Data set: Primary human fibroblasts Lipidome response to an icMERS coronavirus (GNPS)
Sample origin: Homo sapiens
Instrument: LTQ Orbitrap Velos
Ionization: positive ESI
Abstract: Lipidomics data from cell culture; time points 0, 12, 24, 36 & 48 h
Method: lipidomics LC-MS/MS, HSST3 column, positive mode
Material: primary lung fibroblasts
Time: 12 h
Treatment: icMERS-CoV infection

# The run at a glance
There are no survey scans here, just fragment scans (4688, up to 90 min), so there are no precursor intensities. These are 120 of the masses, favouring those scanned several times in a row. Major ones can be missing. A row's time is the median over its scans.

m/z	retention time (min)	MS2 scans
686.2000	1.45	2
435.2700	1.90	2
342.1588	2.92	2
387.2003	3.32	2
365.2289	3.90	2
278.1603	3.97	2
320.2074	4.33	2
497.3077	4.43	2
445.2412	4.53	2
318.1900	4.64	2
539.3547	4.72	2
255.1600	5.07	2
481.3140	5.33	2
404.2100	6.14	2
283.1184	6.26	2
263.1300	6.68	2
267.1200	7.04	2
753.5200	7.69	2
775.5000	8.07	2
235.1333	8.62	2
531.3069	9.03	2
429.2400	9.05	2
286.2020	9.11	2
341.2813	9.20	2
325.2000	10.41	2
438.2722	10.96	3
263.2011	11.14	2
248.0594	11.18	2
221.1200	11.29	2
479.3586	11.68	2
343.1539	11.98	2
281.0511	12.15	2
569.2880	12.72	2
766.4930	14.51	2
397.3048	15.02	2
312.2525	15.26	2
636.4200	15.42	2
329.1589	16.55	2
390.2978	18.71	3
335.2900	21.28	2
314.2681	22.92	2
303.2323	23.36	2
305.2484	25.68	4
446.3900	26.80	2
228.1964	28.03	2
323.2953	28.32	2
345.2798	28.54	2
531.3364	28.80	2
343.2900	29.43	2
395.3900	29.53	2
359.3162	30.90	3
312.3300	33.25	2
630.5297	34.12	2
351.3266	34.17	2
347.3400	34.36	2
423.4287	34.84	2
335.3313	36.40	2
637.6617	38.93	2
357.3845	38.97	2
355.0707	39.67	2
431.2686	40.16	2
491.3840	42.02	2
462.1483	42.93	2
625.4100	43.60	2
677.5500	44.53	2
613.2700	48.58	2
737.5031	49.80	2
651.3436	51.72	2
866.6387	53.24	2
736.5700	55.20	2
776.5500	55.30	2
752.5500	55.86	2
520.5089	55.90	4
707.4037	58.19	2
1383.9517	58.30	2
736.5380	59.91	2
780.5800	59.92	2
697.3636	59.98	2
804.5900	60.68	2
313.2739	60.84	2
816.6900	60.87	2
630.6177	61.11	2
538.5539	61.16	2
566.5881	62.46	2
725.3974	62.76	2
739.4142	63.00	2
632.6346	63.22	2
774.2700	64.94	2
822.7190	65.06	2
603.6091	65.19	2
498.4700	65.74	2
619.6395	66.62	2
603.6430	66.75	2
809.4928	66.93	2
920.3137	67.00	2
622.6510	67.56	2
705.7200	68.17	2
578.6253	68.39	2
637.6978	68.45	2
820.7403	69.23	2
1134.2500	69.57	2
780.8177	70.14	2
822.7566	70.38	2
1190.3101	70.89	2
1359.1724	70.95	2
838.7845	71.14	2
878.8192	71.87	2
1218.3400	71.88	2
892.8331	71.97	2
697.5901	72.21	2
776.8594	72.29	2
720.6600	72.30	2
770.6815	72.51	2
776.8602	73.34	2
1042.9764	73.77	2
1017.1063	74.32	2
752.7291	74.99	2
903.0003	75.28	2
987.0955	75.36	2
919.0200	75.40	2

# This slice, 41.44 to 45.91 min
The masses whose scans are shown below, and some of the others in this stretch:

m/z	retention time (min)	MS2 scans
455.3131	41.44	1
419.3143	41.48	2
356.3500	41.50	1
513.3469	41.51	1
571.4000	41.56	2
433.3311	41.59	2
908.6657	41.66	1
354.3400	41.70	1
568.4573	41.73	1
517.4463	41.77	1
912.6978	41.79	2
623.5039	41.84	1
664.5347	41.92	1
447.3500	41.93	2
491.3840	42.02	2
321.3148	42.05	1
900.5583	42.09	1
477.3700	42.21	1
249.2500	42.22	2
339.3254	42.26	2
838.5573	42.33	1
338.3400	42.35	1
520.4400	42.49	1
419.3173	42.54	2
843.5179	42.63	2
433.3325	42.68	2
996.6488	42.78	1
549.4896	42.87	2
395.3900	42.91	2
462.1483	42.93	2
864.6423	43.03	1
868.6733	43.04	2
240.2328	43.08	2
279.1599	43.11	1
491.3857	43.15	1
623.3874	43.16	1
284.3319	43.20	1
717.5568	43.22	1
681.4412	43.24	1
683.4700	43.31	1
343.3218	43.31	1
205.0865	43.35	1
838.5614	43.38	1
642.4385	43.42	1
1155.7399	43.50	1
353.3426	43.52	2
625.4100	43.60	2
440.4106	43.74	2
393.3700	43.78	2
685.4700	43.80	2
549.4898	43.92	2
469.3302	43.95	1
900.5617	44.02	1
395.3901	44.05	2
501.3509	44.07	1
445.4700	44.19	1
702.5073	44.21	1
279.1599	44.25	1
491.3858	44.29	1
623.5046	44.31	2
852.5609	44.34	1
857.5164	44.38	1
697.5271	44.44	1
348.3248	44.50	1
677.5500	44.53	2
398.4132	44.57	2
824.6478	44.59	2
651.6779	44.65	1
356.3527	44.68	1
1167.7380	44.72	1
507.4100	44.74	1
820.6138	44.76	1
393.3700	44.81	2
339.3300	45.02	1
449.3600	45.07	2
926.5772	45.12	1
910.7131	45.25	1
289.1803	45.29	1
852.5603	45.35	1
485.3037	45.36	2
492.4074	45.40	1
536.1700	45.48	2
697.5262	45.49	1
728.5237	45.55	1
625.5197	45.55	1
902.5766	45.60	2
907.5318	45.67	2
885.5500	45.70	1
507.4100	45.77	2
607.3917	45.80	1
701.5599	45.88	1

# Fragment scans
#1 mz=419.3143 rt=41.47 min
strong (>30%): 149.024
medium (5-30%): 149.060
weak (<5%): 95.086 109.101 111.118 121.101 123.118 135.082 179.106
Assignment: Likely formula C26H42O4 ([M+H]+, ion C26H43O4+).
Peaks: m/z 123.118 C9H15+; m/z 149.024 C8H5O3+; m/z 149.060 C9H9O2+

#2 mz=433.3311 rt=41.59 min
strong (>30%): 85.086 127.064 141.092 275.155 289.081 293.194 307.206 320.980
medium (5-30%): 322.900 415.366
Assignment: Ion formula probably C27H45O4+. Much of the strong signal is not assigned to this ion.

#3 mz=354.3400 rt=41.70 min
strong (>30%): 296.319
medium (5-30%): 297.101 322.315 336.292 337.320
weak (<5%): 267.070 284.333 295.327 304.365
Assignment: Ion formula probably C22H44NO2+. A better scan would help confirm this. Much of the strong signal is not assigned to this ion.

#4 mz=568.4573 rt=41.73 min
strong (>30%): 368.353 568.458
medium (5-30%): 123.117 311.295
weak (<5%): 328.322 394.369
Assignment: Likely formula C33H61NO6 ([M+H]+, ion C33H62NO6+).
Peaks: m/z 123.117 C9H15+; m/z 311.295 C20H39O2+; m/z 328.322 C20H42NO2+; m/z 368.353 C23H46NO2+; m/z 394.369 C25H48NO2+; m/z 568.458 precursor
Candidates for C33H61NO6 [M+H]+, with the chance of each: CCCCCCCCCCCCCCCCCC(=O)OCCN1C(C)(C)CC(OC(=O)CCC(=O)O)CC1(C)C (in silico), p=0.21; other, p=0.79

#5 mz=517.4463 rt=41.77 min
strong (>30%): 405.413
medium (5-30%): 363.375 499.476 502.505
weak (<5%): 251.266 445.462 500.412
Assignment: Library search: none. Ranked ion formulas (unconfirmed): C30H61O6+ 0.13.

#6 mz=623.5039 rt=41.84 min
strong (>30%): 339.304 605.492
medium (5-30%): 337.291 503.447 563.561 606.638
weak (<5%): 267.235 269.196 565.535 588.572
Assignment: Likely formula C41H68O5 ([M+H-H2O]+, ion C41H67O4+). A better scan would help confirm this.
Peaks: m/z 337.291 C25H37+; m/z 339.304 C25H39+; m/z 503.447 C33H59O3+; m/z 605.492 C41H65O3+ (loss of H2O)

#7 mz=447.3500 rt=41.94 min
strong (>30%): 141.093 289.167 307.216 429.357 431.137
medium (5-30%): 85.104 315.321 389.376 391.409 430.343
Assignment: Ion formula probably C28H47O4+. A better scan would help confirm this. Much of the strong signal is not assigned to this ion.

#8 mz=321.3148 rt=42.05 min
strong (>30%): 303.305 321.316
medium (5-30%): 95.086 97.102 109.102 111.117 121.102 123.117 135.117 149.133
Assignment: The ion is C22H41O+.
Peaks: m/z 95.086 C7H11+; m/z 97.102 C7H13+; m/z 109.102 C8H13+; m/z 111.117 C8H15+; m/z 121.102 C9H13+; m/z 123.117 C9H15+; m/z 135.117 C10H15+; m/z 149.133 C11H17+; m/z 303.305 C22H39+ (loss of H2O); m/z 321.316 precursor

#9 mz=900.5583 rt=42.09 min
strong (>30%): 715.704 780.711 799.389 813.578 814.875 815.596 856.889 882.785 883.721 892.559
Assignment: Ion formula probably C47H83NO13P+. Another ion of the same compound would help confirm this.

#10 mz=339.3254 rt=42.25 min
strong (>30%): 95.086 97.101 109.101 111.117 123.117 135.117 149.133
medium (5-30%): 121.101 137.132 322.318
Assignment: The ion is C22H43O2+.
Peaks: m/z 95.086 C7H11+; m/z 97.101 C7H13+; m/z 109.101 C8H13+; m/z 111.117 C8H15+; m/z 121.101 C9H13+; m/z 123.117 C9H15+; m/z 135.117 C10H15+; m/z 137.132 C10H17+; m/z 149.133 C11H17+

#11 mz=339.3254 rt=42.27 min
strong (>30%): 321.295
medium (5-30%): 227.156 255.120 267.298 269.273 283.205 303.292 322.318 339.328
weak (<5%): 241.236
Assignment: The ion is C22H43O2+. A better scan would help confirm this. Much of the strong signal is not assigned to this ion.

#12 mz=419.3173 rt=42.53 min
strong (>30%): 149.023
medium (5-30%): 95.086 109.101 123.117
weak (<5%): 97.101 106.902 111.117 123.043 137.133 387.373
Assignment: Likely formula C26H42O4 ([M+H]+, ion C26H43O4+).
Peaks: m/z 95.086 C7H11+; m/z 97.101 C7H13+; m/z 109.101 C8H13+; m/z 123.117 C9H15+; m/z 137.133 C10H17+; m/z 149.023 C8H5O3+

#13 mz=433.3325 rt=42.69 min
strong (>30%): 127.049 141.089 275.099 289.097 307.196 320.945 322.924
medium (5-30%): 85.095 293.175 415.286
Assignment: Ion formula probably C27H45O4+. A better scan would help confirm this. Much of the strong signal is not assigned to this ion.

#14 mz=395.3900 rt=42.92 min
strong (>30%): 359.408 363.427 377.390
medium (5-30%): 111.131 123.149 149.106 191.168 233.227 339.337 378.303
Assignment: The ion is C26H51O2+. A better scan would help confirm this. Much of the strong signal is not assigned to this ion.

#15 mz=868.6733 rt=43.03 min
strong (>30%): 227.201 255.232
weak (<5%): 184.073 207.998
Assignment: Likely formula C46H90O13 ([M+NH4]+, ion C46H94NO13+). Likely class: Glycerolipids.
Peaks: m/z 227.201 C14H27O2+; m/z 255.232 C16H31O2+
Candidates for C46H90O13 [M+NH4]+, with the chance of each: CCCCCCCCCCCCCC(=O)OCCOCCOCCOCCOCCOCCOCCOCCOCCOCCOC(=O)CCCCCCCCCCC (in silico), p=0.22; other, p=0.78

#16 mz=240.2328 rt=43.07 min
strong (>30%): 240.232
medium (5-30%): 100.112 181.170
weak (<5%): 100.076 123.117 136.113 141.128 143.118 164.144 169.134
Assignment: Ion formula probably C15H30NO+.
Peaks: m/z 100.112 C6H14N+; m/z 123.117 C9H15+; m/z 141.128 C9H17O+ (loss of C6H13N); m/z 240.232 precursor

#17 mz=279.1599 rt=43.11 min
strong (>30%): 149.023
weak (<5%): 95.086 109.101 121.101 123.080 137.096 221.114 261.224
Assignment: Tentative: Dibutyl phthalate (C16H22O4, [M+H]+), CCCCOC(=O)c1ccccc1C(=O)OCCCC, or a close isomer.
Peaks: m/z 95.086 C7H11+; m/z 109.101 C8H13+; m/z 121.101 C9H13+; m/z 123.080 C8H11O+; m/z 137.096 C9H13O+; m/z 149.023 C8H5O3+

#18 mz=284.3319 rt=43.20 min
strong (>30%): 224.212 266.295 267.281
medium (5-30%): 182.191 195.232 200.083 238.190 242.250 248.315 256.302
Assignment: Ion formula probably C19H42N+. Much of the strong signal is not assigned to this ion.

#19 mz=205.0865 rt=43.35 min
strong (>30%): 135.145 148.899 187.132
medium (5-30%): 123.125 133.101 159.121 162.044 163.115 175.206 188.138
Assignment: Ion formula probably C12H13O3+. A better scan would help confirm this. Much of the strong signal is not assigned to this ion.

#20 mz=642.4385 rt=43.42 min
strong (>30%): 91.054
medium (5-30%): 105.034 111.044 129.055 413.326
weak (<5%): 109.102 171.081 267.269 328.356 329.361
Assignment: Likely formula C38H56O7 ([M+NH4]+, ion C38H60NO7+).
Peaks: m/z 91.054 C7H7+; m/z 105.034 C7H5O+; m/z 111.044 C6H7O2+; m/z 129.055 C6H9O3+; m/z 267.269 C18H35O+; m/z 413.326 C24H45O5+
Candidates for C38H56O7 [M+NH4]+, with the chance of each: CCCCCCCCCCCCCCCCCC(=O)OCC(O)C1OC(c2ccccc2)OC2COC(c3ccccc3)OC21, p=0.07; CC(C)CCCCCCCCCCCCCCC(=O)OCC(O)C1OC(c2ccccc2)OC2COC(c3ccccc3)OC21, p=0.04; other, p=0.89

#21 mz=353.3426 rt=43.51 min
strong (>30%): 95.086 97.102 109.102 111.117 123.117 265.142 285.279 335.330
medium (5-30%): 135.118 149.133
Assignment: Likely formula C23H44O2 ([M+H]+, ion C23H45O2+).
Peaks: m/z 95.086 C7H11+; m/z 97.102 C7H13+; m/z 109.102 C8H13+; m/z 111.117 C8H15+; m/z 123.117 C9H15+; m/z 135.118 C10H15+; m/z 149.133 C11H17+; m/z 285.279 C18H37O2+ (loss of C5H8); m/z 335.330 C23H43O+ (loss of H2O)

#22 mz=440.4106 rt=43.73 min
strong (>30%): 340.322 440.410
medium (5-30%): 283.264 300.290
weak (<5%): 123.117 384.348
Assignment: Likely formula C27H53NO3 ([M+H]+, ion C27H54NO3+).
Peaks: m/z 283.264 C18H35O2+; m/z 300.290 C18H38NO2+; m/z 340.322 C21H42NO2+; m/z 384.348 C23H46NO3+ (loss of C4H8); m/z 440.410 precursor
Candidates for C27H53NO3 [M+H]+, with the chance of each: CCCCCCCCCCCCCCCC(=O)OCCN1C(C)(C)CC(O)CC1(C)C (in silico), p=0.20; other, p=0.80

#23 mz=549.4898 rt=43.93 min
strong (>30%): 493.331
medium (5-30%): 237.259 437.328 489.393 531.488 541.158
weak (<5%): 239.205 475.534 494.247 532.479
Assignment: Ion formula probably C35H65O4+. A better scan would help confirm this. Much of the strong signal is not assigned to this ion.

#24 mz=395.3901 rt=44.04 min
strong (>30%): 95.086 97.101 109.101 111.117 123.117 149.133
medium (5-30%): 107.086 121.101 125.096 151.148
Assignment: Likely formula C26H50O2 ([M+H]+, ion C26H51O2+).
Peaks: m/z 95.086 C7H11+; m/z 97.101 C7H13+; m/z 107.086 C8H11+; m/z 109.101 C8H13+; m/z 111.117 C8H15+; m/z 121.101 C9H13+; m/z 123.117 C9H15+; m/z 125.096 C8H13O+; m/z 149.133 C11H17+; m/z 151.148 C11H19+

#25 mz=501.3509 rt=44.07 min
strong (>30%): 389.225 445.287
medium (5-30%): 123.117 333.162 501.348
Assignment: Likely formula C31H49O3P ([M+H]+, ion C31H50O3P+).
Peaks: m/z 123.117 C9H15+; m/z 333.162 C19H26O3P+; m/z 389.225 C23H34O3P+; m/z 445.287 C27H42O3P+ (loss of C4H8); m/z 501.348 precursor

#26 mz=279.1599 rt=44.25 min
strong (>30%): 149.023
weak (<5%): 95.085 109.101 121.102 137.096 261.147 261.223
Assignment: [M+H]+ of C16H22O4. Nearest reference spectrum Dibutyl phthalate, CCCCOC(=O)c1ccccc1C(=O)OCCCC; the fit is partial, so an isomer is as likely.
Peaks: m/z 95.085 C7H11+; m/z 109.101 C8H13+; m/z 121.102 C9H13+; m/z 137.096 C9H13O+; m/z 149.023 C8H5O3+

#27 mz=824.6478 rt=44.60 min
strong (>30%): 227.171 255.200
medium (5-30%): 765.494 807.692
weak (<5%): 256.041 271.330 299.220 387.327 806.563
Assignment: The ion is C44H90NO12+. A better scan would help confirm this.

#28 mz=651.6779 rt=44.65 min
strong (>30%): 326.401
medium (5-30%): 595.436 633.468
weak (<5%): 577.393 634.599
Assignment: Ion formula probably C42H87N2O2+. A better scan would help confirm this. Much of the strong signal is not assigned to this ion.

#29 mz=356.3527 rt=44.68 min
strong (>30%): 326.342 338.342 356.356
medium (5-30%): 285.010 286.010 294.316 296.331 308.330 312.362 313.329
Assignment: Likely formula C22H45NO2 ([M+H]+, ion C22H46NO2+).
Peaks: m/z 294.316 C20H40N+ (loss of C2H6O2); m/z 296.331 C20H42N+ (loss of C2H4O2); m/z 308.330 C21H42N+ (loss of CH4O2); m/z 312.362 C21H46N+ (loss of CO2); m/z 326.342 C21H44NO+ (loss of CH2O); m/z 338.342 C22H44NO+ (loss of H2O); m/z 356.356 precursor

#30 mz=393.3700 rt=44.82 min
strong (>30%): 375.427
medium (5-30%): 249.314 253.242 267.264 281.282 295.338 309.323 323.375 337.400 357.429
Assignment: Ion formula probably C26H49O2+. A better scan would help confirm this. Much of the strong signal is not assigned to this ion.

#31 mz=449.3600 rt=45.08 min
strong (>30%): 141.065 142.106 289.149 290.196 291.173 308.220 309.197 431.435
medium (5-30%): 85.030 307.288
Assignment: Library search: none. No formula scored well. Fragments with one fitting formula: 85.030 C4H5O2+.

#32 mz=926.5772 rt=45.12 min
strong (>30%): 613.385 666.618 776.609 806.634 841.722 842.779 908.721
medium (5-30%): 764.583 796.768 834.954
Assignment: Ion formula probably C49H85NO13P+. Another ion of the same compound would help confirm this.

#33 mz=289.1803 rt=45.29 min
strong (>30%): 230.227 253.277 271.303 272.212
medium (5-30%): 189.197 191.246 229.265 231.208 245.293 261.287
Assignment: The ion is C18H25O3+. A better scan would help confirm this. Much of the strong signal is not assigned to this ion.

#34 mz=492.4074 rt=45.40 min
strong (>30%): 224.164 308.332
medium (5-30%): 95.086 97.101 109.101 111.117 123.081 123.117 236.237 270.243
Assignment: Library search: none. Ranked ion formulas (unconfirmed): C30H54NO4+ 0.35; C27H58NO4S+ 0.17. Fragments with one fitting formula: 111.117 C8H15+, 97.101 C7H13+, 95.086 C7H11+.

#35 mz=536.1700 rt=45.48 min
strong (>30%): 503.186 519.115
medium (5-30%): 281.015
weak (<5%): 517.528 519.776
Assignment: Likely siloxane background ion. A better scan would help confirm this.

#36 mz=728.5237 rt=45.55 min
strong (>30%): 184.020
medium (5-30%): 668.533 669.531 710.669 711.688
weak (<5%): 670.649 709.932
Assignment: Ion formula probably C40H75NO8P+. A better scan would help confirm this.

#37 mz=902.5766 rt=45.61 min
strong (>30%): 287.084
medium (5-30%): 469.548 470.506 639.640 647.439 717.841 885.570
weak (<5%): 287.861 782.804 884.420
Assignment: [M+NH4]+ of PI 38:5, C47H81O13P. Another ion of the same compound would help confirm this.
Peaks: m/z 639.640 C45H83O+

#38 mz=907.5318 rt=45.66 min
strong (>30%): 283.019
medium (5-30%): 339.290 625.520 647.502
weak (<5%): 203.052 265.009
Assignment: Elutes with scan 37, and together they fit one molecule, C47H81O13P, as [M+NH4]+ there and [M+Na]+ here. The ion is then C47H81NaO13P+.
Peaks: m/z 265.009 C6H11NaO8P+

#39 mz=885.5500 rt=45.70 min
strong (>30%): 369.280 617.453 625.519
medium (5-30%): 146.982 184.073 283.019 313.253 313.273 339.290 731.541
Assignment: Likely formula C47H81O13P ([M+H]+, ion C47H82O13P+). Likely class: Glycerophospholipids.
Peaks: m/z 283.019 C15H8O4P+; m/z 313.253 C22H33O+; m/z 313.273 C19H37O3+; m/z 339.290 C21H39O3+; m/z 617.453 C34H66O7P+

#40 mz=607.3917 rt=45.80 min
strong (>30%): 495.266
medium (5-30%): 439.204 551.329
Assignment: Likely formula C38H55O4P ([M+H]+, ion C38H56O4P+). Likely class: Organic phosphoric acids and derivatives.
Peaks: m/z 439.204 C26H32O4P+; m/z 495.266 C30H40O4P+; m/z 551.329 C34H48O4P+ (loss of C4H8)
Candidates for C38H55O4P [M+H]+, with the chance of each: CC(C)(C)c1ccc(OP(=O)(Oc2ccc(C(C)(C)C)cc2C(C)(C)C)Oc2ccc(C(C)(C)C)cc2C(C)(C)C)cc1 (in silico), p=0.16; (2-tert-butylphenyl) bis(2,4-ditert-butylphenyl) phosphate, CC(C)(C)c1ccc(OP(=O)(Oc2ccccc2C(C)(C)C)Oc2ccc(C(C)(C)C)cc2C(C)(C)C)c(C(C)(C)C)c1, p=0.04; other, p=0.80

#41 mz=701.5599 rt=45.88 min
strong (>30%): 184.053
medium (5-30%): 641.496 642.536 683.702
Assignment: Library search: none. Ranked ion formulas (unconfirmed): C39H78N2O6P+ 0.09.

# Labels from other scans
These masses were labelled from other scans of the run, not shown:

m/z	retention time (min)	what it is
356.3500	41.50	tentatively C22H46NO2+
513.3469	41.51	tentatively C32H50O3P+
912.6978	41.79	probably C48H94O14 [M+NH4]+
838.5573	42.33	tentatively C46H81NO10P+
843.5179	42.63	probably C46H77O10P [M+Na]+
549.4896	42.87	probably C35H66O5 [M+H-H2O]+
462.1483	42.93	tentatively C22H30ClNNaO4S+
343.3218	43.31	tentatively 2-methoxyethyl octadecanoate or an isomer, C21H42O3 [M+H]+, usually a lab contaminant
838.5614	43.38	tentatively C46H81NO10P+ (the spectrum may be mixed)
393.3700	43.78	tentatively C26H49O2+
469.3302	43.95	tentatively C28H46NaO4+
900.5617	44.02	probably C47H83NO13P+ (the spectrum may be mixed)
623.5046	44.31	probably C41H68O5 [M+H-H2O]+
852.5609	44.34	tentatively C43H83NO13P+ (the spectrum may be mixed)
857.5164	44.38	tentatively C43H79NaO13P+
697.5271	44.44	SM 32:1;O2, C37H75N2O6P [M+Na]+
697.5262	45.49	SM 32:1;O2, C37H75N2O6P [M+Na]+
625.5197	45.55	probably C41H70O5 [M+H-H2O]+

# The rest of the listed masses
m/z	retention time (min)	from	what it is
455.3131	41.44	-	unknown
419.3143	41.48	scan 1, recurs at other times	probably C26H42O4 [M+H]+ (perhaps background, or a peak's tail)
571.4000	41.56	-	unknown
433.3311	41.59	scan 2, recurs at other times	tentatively C27H45O4+ (the spectrum may be mixed) (perhaps background, or a peak's tail)
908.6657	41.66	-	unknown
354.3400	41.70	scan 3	tentatively C22H44NO2+ (the spectrum may be mixed)
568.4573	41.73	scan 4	probably C33H61NO6 [M+H]+
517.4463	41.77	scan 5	unknown
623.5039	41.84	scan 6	probably C41H68O5 [M+H-H2O]+
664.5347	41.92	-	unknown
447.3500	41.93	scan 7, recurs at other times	tentatively C28H47O4+ (the spectrum may be mixed) (perhaps background, or a peak's tail)
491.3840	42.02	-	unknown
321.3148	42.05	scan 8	C22H41O+
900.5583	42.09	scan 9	tentatively C47H83NO13P+
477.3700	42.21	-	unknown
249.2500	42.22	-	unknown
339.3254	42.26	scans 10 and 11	C22H43O2+
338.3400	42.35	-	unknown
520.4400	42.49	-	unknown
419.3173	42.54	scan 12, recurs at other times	probably C26H42O4 [M+H]+ (perhaps background, or a peak's tail)
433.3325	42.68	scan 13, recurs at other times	tentatively C27H45O4+ (the spectrum may be mixed) (perhaps background, or a peak's tail)
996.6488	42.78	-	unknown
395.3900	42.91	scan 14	probably C26H51O2+ (the spectrum may be mixed)
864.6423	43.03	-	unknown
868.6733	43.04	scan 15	probably C46H90O13 [M+NH4]+
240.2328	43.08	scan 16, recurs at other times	tentatively C15H30NO+ (perhaps background, or a peak's tail)
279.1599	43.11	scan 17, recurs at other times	tentatively Dibutyl phthalate or an isomer, C16H22O4 [M+H]+, usually a lab contaminant (perhaps background, or a peak's tail)
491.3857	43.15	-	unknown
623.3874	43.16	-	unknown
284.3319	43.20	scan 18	tentatively C19H42N+ (the spectrum may be mixed)
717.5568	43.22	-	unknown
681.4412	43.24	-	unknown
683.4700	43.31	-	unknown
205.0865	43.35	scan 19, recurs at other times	tentatively C12H13O3+ (the spectrum may be mixed) (perhaps background, or a peak's tail)
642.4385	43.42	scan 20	probably C38H56O7 [M+NH4]+
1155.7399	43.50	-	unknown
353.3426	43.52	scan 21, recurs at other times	probably C23H44O2 [M+H]+ (perhaps background, or a peak's tail)
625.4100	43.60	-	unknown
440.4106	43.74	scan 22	probably C27H53NO3 [M+H]+
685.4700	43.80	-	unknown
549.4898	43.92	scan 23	tentatively C35H65O4+ (the spectrum may be mixed)
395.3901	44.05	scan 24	probably C26H50O2 [M+H]+
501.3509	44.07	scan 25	probably C31H49O3P [M+H]+
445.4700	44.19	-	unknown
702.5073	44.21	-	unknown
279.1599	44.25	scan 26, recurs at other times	tentatively Dibutyl phthalate or an isomer, C16H22O4 [M+H]+, usually a lab contaminant (perhaps background, or a peak's tail)
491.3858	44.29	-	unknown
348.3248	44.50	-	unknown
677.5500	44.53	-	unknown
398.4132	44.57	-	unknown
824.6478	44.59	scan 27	probably C44H90NO12+
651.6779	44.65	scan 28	tentatively C42H87N2O2+ (the spectrum may be mixed)
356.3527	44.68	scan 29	probably C22H45NO2 [M+H]+
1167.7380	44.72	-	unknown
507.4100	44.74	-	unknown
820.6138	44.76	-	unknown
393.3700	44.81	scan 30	tentatively C26H49O2+ (the spectrum may be mixed)
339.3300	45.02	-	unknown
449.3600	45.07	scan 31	unknown
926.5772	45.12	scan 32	tentatively C49H85NO13P+
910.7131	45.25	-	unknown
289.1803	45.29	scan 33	probably C18H25O3+ (the spectrum may be mixed)
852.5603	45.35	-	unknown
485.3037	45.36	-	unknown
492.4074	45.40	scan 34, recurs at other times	unknown (perhaps background, or a peak's tail)
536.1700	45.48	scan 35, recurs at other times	probably a siloxane background ion (perhaps background, or a peak's tail)
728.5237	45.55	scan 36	tentatively C40H75NO8P+
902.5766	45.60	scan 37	likely PI 38:5, C47H81O13P [M+NH4]+
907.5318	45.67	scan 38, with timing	probably [M+Na]+ of the molecule that gives 902.5766 (likely PI 38:5)
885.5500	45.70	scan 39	probably C47H81O13P [M+H]+
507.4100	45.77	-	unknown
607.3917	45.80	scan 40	probably C38H55O4P [M+H]+
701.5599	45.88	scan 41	unknown

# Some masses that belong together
- At 45.60 min, 2 masses probably come from one molecule, likely PI 38:5 (C47H81O13P): 902.5766 [M+NH4]+ and 907.5318 [M+Na]+.